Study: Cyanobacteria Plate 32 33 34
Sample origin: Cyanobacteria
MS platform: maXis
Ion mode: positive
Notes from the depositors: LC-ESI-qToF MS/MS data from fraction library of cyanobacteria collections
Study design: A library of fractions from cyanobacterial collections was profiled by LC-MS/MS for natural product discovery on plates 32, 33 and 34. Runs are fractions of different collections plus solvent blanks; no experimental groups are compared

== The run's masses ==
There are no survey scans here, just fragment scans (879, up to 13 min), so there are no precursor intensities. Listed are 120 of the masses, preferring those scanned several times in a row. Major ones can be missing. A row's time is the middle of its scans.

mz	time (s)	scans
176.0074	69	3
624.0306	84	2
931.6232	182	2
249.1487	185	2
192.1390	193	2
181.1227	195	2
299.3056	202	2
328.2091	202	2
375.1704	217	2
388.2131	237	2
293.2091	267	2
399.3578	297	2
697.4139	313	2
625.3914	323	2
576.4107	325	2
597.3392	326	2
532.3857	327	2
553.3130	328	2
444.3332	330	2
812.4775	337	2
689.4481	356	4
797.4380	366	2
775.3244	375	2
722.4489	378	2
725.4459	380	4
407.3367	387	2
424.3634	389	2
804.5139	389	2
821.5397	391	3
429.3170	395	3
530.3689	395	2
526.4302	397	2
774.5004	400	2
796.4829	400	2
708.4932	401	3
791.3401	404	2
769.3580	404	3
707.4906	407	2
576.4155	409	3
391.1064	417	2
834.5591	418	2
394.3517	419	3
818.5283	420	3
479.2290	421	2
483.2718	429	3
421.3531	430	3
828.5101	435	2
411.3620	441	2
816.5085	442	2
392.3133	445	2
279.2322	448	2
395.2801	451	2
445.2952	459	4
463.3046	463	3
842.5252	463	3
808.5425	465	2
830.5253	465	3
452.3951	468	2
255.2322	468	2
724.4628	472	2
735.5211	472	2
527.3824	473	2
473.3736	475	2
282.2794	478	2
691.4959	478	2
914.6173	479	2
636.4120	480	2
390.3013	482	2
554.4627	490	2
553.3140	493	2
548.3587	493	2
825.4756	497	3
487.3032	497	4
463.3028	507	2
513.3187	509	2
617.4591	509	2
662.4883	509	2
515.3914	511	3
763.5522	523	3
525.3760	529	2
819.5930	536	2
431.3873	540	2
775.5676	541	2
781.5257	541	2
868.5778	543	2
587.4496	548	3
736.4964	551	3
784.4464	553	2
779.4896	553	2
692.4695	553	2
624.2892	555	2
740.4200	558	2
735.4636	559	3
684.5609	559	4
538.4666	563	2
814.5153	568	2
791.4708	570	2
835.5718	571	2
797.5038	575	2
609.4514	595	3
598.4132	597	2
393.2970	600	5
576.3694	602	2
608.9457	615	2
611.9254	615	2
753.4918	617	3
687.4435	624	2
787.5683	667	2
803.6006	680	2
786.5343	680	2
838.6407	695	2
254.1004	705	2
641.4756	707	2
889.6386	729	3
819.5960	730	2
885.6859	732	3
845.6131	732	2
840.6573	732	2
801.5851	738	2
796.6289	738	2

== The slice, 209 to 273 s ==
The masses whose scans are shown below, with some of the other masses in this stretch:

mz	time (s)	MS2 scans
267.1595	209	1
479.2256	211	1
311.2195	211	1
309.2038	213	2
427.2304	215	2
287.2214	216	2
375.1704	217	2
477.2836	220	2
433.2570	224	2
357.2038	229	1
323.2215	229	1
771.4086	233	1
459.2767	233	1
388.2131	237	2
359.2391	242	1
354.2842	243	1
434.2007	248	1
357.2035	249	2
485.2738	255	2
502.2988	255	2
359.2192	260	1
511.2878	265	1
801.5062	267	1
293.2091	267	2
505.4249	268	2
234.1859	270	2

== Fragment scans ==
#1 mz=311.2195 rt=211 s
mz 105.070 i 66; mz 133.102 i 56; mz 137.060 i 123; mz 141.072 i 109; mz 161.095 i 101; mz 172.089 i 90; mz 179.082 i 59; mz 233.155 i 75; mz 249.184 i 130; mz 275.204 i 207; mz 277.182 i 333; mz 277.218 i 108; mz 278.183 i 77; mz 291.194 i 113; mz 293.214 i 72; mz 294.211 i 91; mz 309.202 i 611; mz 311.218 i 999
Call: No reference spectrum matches. Formula: undetermined. By mass alone: 105.070 C8H9+.

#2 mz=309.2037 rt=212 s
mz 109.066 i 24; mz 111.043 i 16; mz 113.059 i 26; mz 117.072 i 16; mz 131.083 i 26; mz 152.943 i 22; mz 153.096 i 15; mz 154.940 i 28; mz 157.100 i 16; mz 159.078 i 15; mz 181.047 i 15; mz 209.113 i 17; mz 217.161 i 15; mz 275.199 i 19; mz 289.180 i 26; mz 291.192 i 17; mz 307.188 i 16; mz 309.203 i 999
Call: Best ion formula, uncertain: C16H30NaO4+. This scan alone may not settle the call.

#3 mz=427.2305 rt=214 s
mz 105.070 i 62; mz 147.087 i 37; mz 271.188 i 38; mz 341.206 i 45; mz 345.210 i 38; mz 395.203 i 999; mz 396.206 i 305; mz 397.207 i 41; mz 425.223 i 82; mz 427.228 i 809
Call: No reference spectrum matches. Formula: undetermined. Losses from the precursor: CH4O to 395.203. By mass alone: 105.070 C8H9+.

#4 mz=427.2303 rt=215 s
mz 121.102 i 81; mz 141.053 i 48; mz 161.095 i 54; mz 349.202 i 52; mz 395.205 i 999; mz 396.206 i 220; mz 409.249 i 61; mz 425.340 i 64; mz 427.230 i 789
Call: Best ion formula, uncertain: C20H36NaO8+. Confidence 0.51.
Peak assignments:
  121.102: C9H13+
  141.053: C5H10NaO3+
  161.095: C11H13O+
  349.202: C20H29O5+
  395.205: C19H32NaO7+ loss of CH4O
  427.230: C20H36NaO8+ (precursor)

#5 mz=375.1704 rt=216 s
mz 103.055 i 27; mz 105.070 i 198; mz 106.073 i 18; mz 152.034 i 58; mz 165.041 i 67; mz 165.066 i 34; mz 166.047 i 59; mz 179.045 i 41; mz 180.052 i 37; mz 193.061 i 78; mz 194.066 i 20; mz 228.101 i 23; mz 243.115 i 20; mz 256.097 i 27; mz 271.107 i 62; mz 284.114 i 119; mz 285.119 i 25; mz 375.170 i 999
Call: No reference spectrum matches. Formula: undetermined. By mass alone: 105.070 C8H9+, 103.055 C8H7+.

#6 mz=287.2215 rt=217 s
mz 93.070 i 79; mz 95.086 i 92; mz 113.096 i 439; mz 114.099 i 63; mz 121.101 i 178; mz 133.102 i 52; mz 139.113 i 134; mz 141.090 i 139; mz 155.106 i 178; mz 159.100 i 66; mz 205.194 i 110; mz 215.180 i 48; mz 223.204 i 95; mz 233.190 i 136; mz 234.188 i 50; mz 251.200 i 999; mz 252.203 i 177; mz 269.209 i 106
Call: C16H31O4+; most likely C16H30O4 as [M+H]+. No structure assigned. Confidence 0.95. Class: Fatty Acyls.
Peak assignments:
  93.070: C7H9+
  95.086: C7H11+ loss of C9H20O4
  113.096: C7H13O+ loss of C9H18O3
  121.101: C9H13+
  133.102: C10H13+
  141.090: C8H13O2+ loss of C8H18O2
  155.106: C9H15O2+ loss of C7H16O2
  205.194: C15H25+
  215.180: C16H23+
  233.190: C16H25O+ loss of 3 H2O
  251.200: C16H27O2+ loss of 2 H2O

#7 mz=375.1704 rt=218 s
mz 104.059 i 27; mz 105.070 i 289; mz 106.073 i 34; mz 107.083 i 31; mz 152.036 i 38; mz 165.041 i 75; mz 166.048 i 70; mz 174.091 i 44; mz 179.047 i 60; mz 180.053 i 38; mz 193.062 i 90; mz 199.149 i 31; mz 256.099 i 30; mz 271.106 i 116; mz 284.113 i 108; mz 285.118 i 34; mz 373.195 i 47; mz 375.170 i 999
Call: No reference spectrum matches. Formula: undetermined. By mass alone: 105.070 C8H9+.

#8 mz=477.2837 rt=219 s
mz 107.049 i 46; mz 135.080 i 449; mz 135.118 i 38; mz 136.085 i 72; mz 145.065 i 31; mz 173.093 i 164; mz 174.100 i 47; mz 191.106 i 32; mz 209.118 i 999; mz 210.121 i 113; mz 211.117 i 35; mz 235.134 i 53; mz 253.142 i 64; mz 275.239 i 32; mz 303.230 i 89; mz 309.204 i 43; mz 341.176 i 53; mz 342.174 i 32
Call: Likely CCCCOCCOCC(O)COc1ccc(C(C)(C)c2ccc(OCC(O)CO)cc2)cc1 (C27H40O7, [M+H]+). Confidence 0.72.
Structure candidates for C27H40O7 [M+H]+, most likely first:
  CCCCOCCOCC(O)COc1ccc(C(C)(C)c2ccc(OCC(O)CO)cc2)cc1 (72%)
  none of these (28%)
Peak assignments:
  107.049: C7H7O+
  135.080: C9H11O+
  209.118: C12H17O3+
  235.134: C14H19O3+
  253.142: C14H21O4+
  303.230: C20H31O2+ loss of C7H10O5
  309.204: C18H29O4+ loss of C9H12O3

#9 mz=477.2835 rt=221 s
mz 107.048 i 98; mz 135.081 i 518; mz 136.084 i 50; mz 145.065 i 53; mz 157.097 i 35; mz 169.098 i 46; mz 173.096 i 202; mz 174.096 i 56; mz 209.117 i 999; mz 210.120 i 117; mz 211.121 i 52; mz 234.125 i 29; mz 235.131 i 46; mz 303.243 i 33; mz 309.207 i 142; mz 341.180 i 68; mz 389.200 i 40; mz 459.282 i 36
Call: Likely CCCCOCCOCC(O)COc1ccc(C(C)(C)c2ccc(OCC(O)CO)cc2)cc1 (C27H40O7, [M+H]+). Confidence 0.72.
Structure candidates for C27H40O7 [M+H]+, most likely first:
  CCCCOCCOCC(O)COc1ccc(C(C)(C)c2ccc(OCC(O)CO)cc2)cc1 (72%)
  none of these (28%)
Peak assignments:
  107.048: C7H7O+
  135.081: C9H11O+
  145.065: C10H9O+
  173.096: C12H13O+
  209.117: C12H17O3+
  309.207: C18H29O4+ loss of C9H12O3

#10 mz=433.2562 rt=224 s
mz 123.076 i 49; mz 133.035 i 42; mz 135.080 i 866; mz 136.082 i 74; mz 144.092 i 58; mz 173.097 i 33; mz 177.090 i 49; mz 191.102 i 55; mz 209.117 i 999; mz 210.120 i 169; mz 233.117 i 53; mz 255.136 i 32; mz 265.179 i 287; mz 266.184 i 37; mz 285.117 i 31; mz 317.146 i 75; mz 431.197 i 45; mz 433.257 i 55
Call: [M+H]+ of C25H36O6; best candidate, uncertain: CCCCOCC(O)COc1ccc(C(C)(C)c2ccc(OCC(O)CO)cc2)cc1. Confidence 0.51.
Structure candidates for C25H36O6 [M+H]+, most likely first:
  CCCCOCC(O)COc1ccc(C(C)(C)c2ccc(OCC(O)CO)cc2)cc1 (51%)
  CC(C)COCC(O)COc1ccc(C(C)(C)c2ccc(OCC(O)CO)cc2)cc1 (in silico) (3%)
  none of these (46%)
Peak assignments:
  135.080: C9H11O+
  177.090: C11H13O2+
  209.117: C12H17O3+
  233.117: C14H17O3+
  265.179: C16H25O3+ loss of C9H12O3
  433.257: C25H37O6+ (precursor)

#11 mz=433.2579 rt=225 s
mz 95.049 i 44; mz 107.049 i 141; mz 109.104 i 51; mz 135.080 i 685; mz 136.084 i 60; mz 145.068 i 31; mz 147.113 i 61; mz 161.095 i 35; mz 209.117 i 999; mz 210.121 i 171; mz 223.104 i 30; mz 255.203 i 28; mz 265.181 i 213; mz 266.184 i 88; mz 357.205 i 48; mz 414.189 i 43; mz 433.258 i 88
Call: [M+H]+ of C25H36O6; best candidate, uncertain: CCCCOCC(O)COc1ccc(C(C)(C)c2ccc(OCC(O)CO)cc2)cc1. Confidence 0.51. Class: Benzene and substituted derivatives.
Structure candidates for C25H36O6 [M+H]+, most likely first:
  CCCCOCC(O)COc1ccc(C(C)(C)c2ccc(OCC(O)CO)cc2)cc1 (51%)
  CC(C)COCC(O)COc1ccc(C(C)(C)c2ccc(OCC(O)CO)cc2)cc1 (in silico) (3%)
  none of these (46%)
Peak assignments:
  95.049: C6H7O+
  107.049: C7H7O+
  135.080: C9H11O+
  209.117: C12H17O3+
  265.181: C16H25O3+ loss of C9H12O3
  357.205: C22H29O4+ loss of C3H8O2
  433.258: C25H37O6+ (precursor)

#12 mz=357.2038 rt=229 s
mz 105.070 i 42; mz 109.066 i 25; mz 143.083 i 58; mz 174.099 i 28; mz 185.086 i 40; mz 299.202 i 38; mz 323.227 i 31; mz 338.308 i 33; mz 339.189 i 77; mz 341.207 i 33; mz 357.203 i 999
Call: Composition C20H30NaO4+; not identified further.

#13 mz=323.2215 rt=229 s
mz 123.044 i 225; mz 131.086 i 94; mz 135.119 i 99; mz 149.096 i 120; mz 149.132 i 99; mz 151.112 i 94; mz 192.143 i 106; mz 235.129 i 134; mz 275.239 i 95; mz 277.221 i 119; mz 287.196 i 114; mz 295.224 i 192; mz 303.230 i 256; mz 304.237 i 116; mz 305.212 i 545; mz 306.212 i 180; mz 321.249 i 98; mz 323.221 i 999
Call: Composition C19H31O4+; not identified further.

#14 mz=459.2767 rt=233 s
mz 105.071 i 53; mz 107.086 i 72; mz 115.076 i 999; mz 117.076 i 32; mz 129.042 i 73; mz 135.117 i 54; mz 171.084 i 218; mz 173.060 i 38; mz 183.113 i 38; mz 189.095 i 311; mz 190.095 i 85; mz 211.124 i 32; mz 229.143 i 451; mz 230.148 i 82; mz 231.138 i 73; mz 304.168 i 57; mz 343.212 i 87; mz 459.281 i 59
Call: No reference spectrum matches. Formula: undetermined. By mass alone: 135.117 C10H15+, 115.076 C6H11O2+, 107.086 C8H11+, 105.071 C8H9+.

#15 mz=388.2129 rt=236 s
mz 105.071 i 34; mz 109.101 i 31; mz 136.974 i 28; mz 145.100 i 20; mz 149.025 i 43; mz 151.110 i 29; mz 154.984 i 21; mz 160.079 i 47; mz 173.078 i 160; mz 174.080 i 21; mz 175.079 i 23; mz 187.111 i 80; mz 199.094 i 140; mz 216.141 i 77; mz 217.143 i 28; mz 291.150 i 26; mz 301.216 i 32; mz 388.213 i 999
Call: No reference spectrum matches. Formula: undetermined. By mass alone: 109.101 C8H13+, 105.071 C8H9+.

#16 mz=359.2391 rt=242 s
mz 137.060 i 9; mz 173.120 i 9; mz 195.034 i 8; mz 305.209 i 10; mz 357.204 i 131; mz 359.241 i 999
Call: Best ion formula, uncertain: C17H36NaO6+. Another ion of the same compound would help confirm this.

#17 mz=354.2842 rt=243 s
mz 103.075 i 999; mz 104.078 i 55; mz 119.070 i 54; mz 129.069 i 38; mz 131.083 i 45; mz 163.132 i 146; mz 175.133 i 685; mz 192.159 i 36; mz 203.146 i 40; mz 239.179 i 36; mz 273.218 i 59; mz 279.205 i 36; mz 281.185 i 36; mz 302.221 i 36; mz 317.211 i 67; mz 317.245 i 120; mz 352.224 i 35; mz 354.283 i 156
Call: [M+NH4]+ of C17H36O6; best candidate, uncertain: CCCCOCCOCCOCOCCOCCOCCCC. Confidence 0.50.
Structure candidates for C17H36O6 [M+NH4]+, most likely first:
  CCCCOCCOCCOCOCCOCCOCCCC (50%)
  CC(C)COCCOCCOCOCCOCCOCC(C)C (8%)
  none of these (42%)
Peak assignments:
  103.075: C5H11O2+
  119.070: C5H11O3+
  163.132: C8H19O3+ loss of C9H21NO3
  175.133: C9H19O3+
  354.283: C17H40NO6+ (precursor)

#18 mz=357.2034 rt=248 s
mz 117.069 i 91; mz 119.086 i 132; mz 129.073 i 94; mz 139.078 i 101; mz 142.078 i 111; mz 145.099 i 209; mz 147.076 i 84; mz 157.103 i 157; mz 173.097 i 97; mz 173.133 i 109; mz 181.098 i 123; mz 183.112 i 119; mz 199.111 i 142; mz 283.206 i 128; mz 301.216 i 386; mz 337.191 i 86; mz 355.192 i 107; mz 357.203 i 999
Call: Best ion formula, uncertain: C20H30NaO4+. Confidence 0.82.
Peak assignments:
  117.069: C9H9+
  119.086: C9H11+
  142.078: C11H10+•
  173.097: C12H13O+ loss of C8H17NaO3
  173.133: C13H17+ loss of C7H13NaO4
  199.111: C14H15O+
  283.206: C20H27O+
  357.203: C20H30NaO4+ (precursor)

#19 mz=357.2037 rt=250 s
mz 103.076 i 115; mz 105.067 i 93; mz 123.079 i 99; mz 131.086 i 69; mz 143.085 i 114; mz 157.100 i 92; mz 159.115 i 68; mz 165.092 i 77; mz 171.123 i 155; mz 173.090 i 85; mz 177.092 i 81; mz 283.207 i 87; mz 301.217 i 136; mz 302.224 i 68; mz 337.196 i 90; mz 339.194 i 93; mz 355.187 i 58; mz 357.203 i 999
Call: Best ion formula, uncertain: C20H30NaO4+. This scan alone may not settle the call. Confidence 0.80.
Peak assignments:
  103.076: C5H11O2+
  131.086: C10H11+
  143.085: C11H11+
  177.092: C11H13O2+ loss of C9H17NaO2
  283.207: C20H27O+
  339.194: C20H28NaO3+ loss of H2O
  357.203: C20H30NaO4+ (precursor)

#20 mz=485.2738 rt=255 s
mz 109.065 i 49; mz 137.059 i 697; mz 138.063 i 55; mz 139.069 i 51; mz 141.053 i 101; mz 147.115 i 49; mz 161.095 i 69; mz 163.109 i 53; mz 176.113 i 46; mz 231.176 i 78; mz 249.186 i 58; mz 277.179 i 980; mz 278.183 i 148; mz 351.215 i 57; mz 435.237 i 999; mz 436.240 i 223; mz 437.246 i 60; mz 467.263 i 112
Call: Best ion formula, uncertain: C25H41O9+. Another ion of the same compound would help confirm this. Confidence 0.81.
Peak assignments:
  109.065: C7H9O+
  137.059: C8H9O2+
  161.095: C11H13O+
  249.186: C16H25O2+
  277.179: C17H25O3+
  351.215: C20H31O5+ loss of C5H10O4
  435.237: C24H35O7+
  467.263: C25H39O8+ loss of H2O

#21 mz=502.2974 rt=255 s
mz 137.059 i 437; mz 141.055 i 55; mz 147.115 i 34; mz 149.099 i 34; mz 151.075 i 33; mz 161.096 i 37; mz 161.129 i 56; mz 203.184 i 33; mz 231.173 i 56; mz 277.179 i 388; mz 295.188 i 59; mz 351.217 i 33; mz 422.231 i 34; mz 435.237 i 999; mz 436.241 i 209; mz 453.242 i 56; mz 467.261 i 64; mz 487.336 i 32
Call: C25H44NO9+; most likely C25H40O9 as [M+NH4]+. No structure assigned. Confidence 0.76.
Peak assignments:
  137.059: C8H9O2+
  141.055: C7H9O3+
  231.173: C16H23O+
  277.179: C17H25O3+
  435.237: C24H35O7+
  467.261: C25H39O8+ loss of H2O + NH3

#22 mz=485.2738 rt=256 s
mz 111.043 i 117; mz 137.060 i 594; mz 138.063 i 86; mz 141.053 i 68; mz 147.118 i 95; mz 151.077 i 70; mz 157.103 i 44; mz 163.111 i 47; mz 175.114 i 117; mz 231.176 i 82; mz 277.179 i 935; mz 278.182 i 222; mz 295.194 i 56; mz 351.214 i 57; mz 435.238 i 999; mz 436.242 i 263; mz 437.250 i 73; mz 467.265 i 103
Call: Comes out with scan 21, and together they fit one molecule, C25H40O9, as [M+NH4]+ there and [M+H]+ here. That would make the ion C25H41O9+.
Peak assignments:
  111.043: C6H7O2+
  137.060: C8H9O2+
  163.111: C11H15O+
  277.179: C17H25O3+
  351.214: C20H31O5+ loss of C5H10O4
  435.238: C24H35O7+
  437.250: C24H37O7+ loss of CH4O2
  467.265: C25H39O8+ loss of H2O

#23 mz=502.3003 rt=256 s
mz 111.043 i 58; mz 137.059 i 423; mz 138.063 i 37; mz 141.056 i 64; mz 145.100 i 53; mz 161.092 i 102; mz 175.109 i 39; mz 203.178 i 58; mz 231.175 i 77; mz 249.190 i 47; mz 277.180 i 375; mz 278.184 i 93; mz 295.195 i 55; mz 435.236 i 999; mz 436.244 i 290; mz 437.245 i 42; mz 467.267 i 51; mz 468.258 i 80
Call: C25H44NO9+; most likely C25H40O9 as [M+NH4]+. No structure assigned. Confidence 0.77.
Peak assignments:
  137.059: C8H9O2+
  145.100: C11H13+
  203.178: C15H23+
  231.175: C16H23O+
  277.180: C17H25O3+
  435.236: C24H35O7+
  436.244: C24H36O7+•
  467.267: C25H39O8+ loss of H2O + NH3
  468.258: C24H38NO8+

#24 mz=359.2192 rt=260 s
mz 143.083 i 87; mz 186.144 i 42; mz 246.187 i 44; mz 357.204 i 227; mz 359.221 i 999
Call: Best ion formula, uncertain: C20H32NaO4+.

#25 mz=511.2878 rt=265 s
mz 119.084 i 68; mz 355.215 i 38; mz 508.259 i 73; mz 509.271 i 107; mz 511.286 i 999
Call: Best ion formula, uncertain: C25H44NaO9+. Another ion of the same compound would help confirm this.

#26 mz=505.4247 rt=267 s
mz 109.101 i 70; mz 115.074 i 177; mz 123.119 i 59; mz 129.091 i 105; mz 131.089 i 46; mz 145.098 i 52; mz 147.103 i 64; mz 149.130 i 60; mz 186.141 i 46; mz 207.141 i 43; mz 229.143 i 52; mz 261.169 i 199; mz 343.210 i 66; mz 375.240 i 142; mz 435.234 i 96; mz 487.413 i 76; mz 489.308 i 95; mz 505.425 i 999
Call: Best ion formula, uncertain: C32H57O4+. This scan alone may not settle the call.

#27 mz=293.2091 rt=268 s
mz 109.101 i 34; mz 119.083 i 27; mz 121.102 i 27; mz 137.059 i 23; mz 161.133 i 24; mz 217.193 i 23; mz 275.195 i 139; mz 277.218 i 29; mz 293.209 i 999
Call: Best ion formula, uncertain: C16H30NaO3+.

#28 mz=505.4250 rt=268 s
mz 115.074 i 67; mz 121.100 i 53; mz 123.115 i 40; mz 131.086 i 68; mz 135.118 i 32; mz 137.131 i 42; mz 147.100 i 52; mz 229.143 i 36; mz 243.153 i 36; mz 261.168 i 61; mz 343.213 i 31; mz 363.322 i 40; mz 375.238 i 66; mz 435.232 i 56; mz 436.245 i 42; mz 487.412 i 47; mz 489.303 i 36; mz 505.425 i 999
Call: Best ion formula, uncertain: C32H57O4+. This scan alone may not settle the call.

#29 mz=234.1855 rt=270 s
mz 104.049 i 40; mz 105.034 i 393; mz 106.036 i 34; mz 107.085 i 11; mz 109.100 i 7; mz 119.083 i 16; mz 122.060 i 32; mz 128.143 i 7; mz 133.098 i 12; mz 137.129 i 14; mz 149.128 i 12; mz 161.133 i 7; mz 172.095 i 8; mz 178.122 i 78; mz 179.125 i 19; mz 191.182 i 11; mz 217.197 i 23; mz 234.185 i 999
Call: [M+H]+ of C15H23NO; best candidate, uncertain: N,N-dibutylbenzamide, CCCCN(CCCC)C(=O)c1ccccc1. Confidence 0.50. Class: Benzene and substituted derivatives.
Structure candidates for C15H23NO [M+H]+, most likely first:
  N,N-dibutylbenzamide, CCCCN(CCCC)C(=O)c1ccccc1 (50%)
  none of these (50%)
Peak assignments:
  104.049: C7H6N+ loss of C8H18O
  105.034: C7H5O+ loss of C8H19N
  122.060: C7H8NO+ loss of C8H16
  178.122: C11H16NO+ loss of C4H8
  234.185: C15H24NO+ (precursor)

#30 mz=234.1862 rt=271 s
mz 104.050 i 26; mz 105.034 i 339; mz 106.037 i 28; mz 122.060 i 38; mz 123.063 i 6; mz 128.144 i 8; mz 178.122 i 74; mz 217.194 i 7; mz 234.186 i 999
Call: [M+H]+ of C15H23NO; best candidate, uncertain: N,N-dibutylbenzamide, CCCCN(CCCC)C(=O)c1ccccc1. Confidence 0.51. Class: Benzene and substituted derivatives.
Structure candidates for C15H23NO [M+H]+, most likely first:
  N,N-dibutylbenzamide, CCCCN(CCCC)C(=O)c1ccccc1 (51%)
  none of these (49%)
Peak assignments:
  104.050: C7H6N+ loss of C8H18O
  105.034: C7H5O+ loss of C8H19N
  122.060: C7H8NO+ loss of C8H16
  178.122: C11H16NO+ loss of C4H8
  234.186: C15H24NO+ (precursor)

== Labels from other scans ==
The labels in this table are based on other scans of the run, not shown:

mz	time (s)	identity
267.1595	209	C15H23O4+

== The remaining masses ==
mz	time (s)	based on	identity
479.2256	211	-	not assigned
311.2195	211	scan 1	not assigned
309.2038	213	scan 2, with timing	probably [M+Na]+ of the molecule that gives 287.2214 (C16H30O4)
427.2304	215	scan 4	tentatively C20H36NaO8+
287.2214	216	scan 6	probably C16H30O4 [M+H]+
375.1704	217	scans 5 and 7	not assigned
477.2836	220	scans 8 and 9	likely CCCCOCCOCC(O)COc1ccc(C(C)(C)c2ccc(OCC(O)CO)cc2)cc1, C27H40O7 [M+H]+, usually a lab contaminant
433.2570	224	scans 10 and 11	tentatively CCCCOCC(O)COc1ccc(C(C)(C)c2ccc(OCC(O)CO)cc2)cc1, C25H36O6 [M+H]+
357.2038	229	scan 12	probably C20H30NaO4+
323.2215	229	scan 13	probably C19H31O4+
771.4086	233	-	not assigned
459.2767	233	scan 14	not assigned
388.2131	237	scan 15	not assigned
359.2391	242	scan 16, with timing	probably [M+Na]+ of the molecule that gives 354.2842 (tentatively CCCCOCCOCCOCOCCOCCOCCCC), usually a lab contaminant
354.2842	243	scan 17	tentatively CCCCOCCOCCOCOCCOCCOCCCC, C17H36O6 [M+NH4]+, usually a lab contaminant
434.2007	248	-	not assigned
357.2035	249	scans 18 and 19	tentatively C20H30NaO4+
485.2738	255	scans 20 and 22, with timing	probably [M+H]+ of the molecule that gives 502.2988 (C25H40O9)
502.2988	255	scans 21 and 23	probably C25H40O9 [M+NH4]+
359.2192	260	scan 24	tentatively C20H32NaO4+
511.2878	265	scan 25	tentatively C25H44NaO9+
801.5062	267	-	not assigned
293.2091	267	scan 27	tentatively C16H30NaO3+
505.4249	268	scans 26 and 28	tentatively C32H57O4+
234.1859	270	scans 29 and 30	tentatively N,N-dibutylbenzamide, C15H23NO [M+H]+, usually a lab contaminant

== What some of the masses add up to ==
- At 216 s, 2 masses probably come from one molecule, C16H30O4: 287.2214 [M+H]+ and 309.2038 [M+Na]+.
- At 243 s, 2 masses probably come from one molecule, tentatively CCCCOCCOCCOCOCCOCCOCCCC (C17H36O6), usually a lab contaminant: 354.2842 [M+NH4]+ and 359.2391 [M+Na]+.
- At 255 s, 2 masses probably come from one molecule, C25H40O9: 502.2988 [M+NH4]+ and 485.2738 [M+H]+.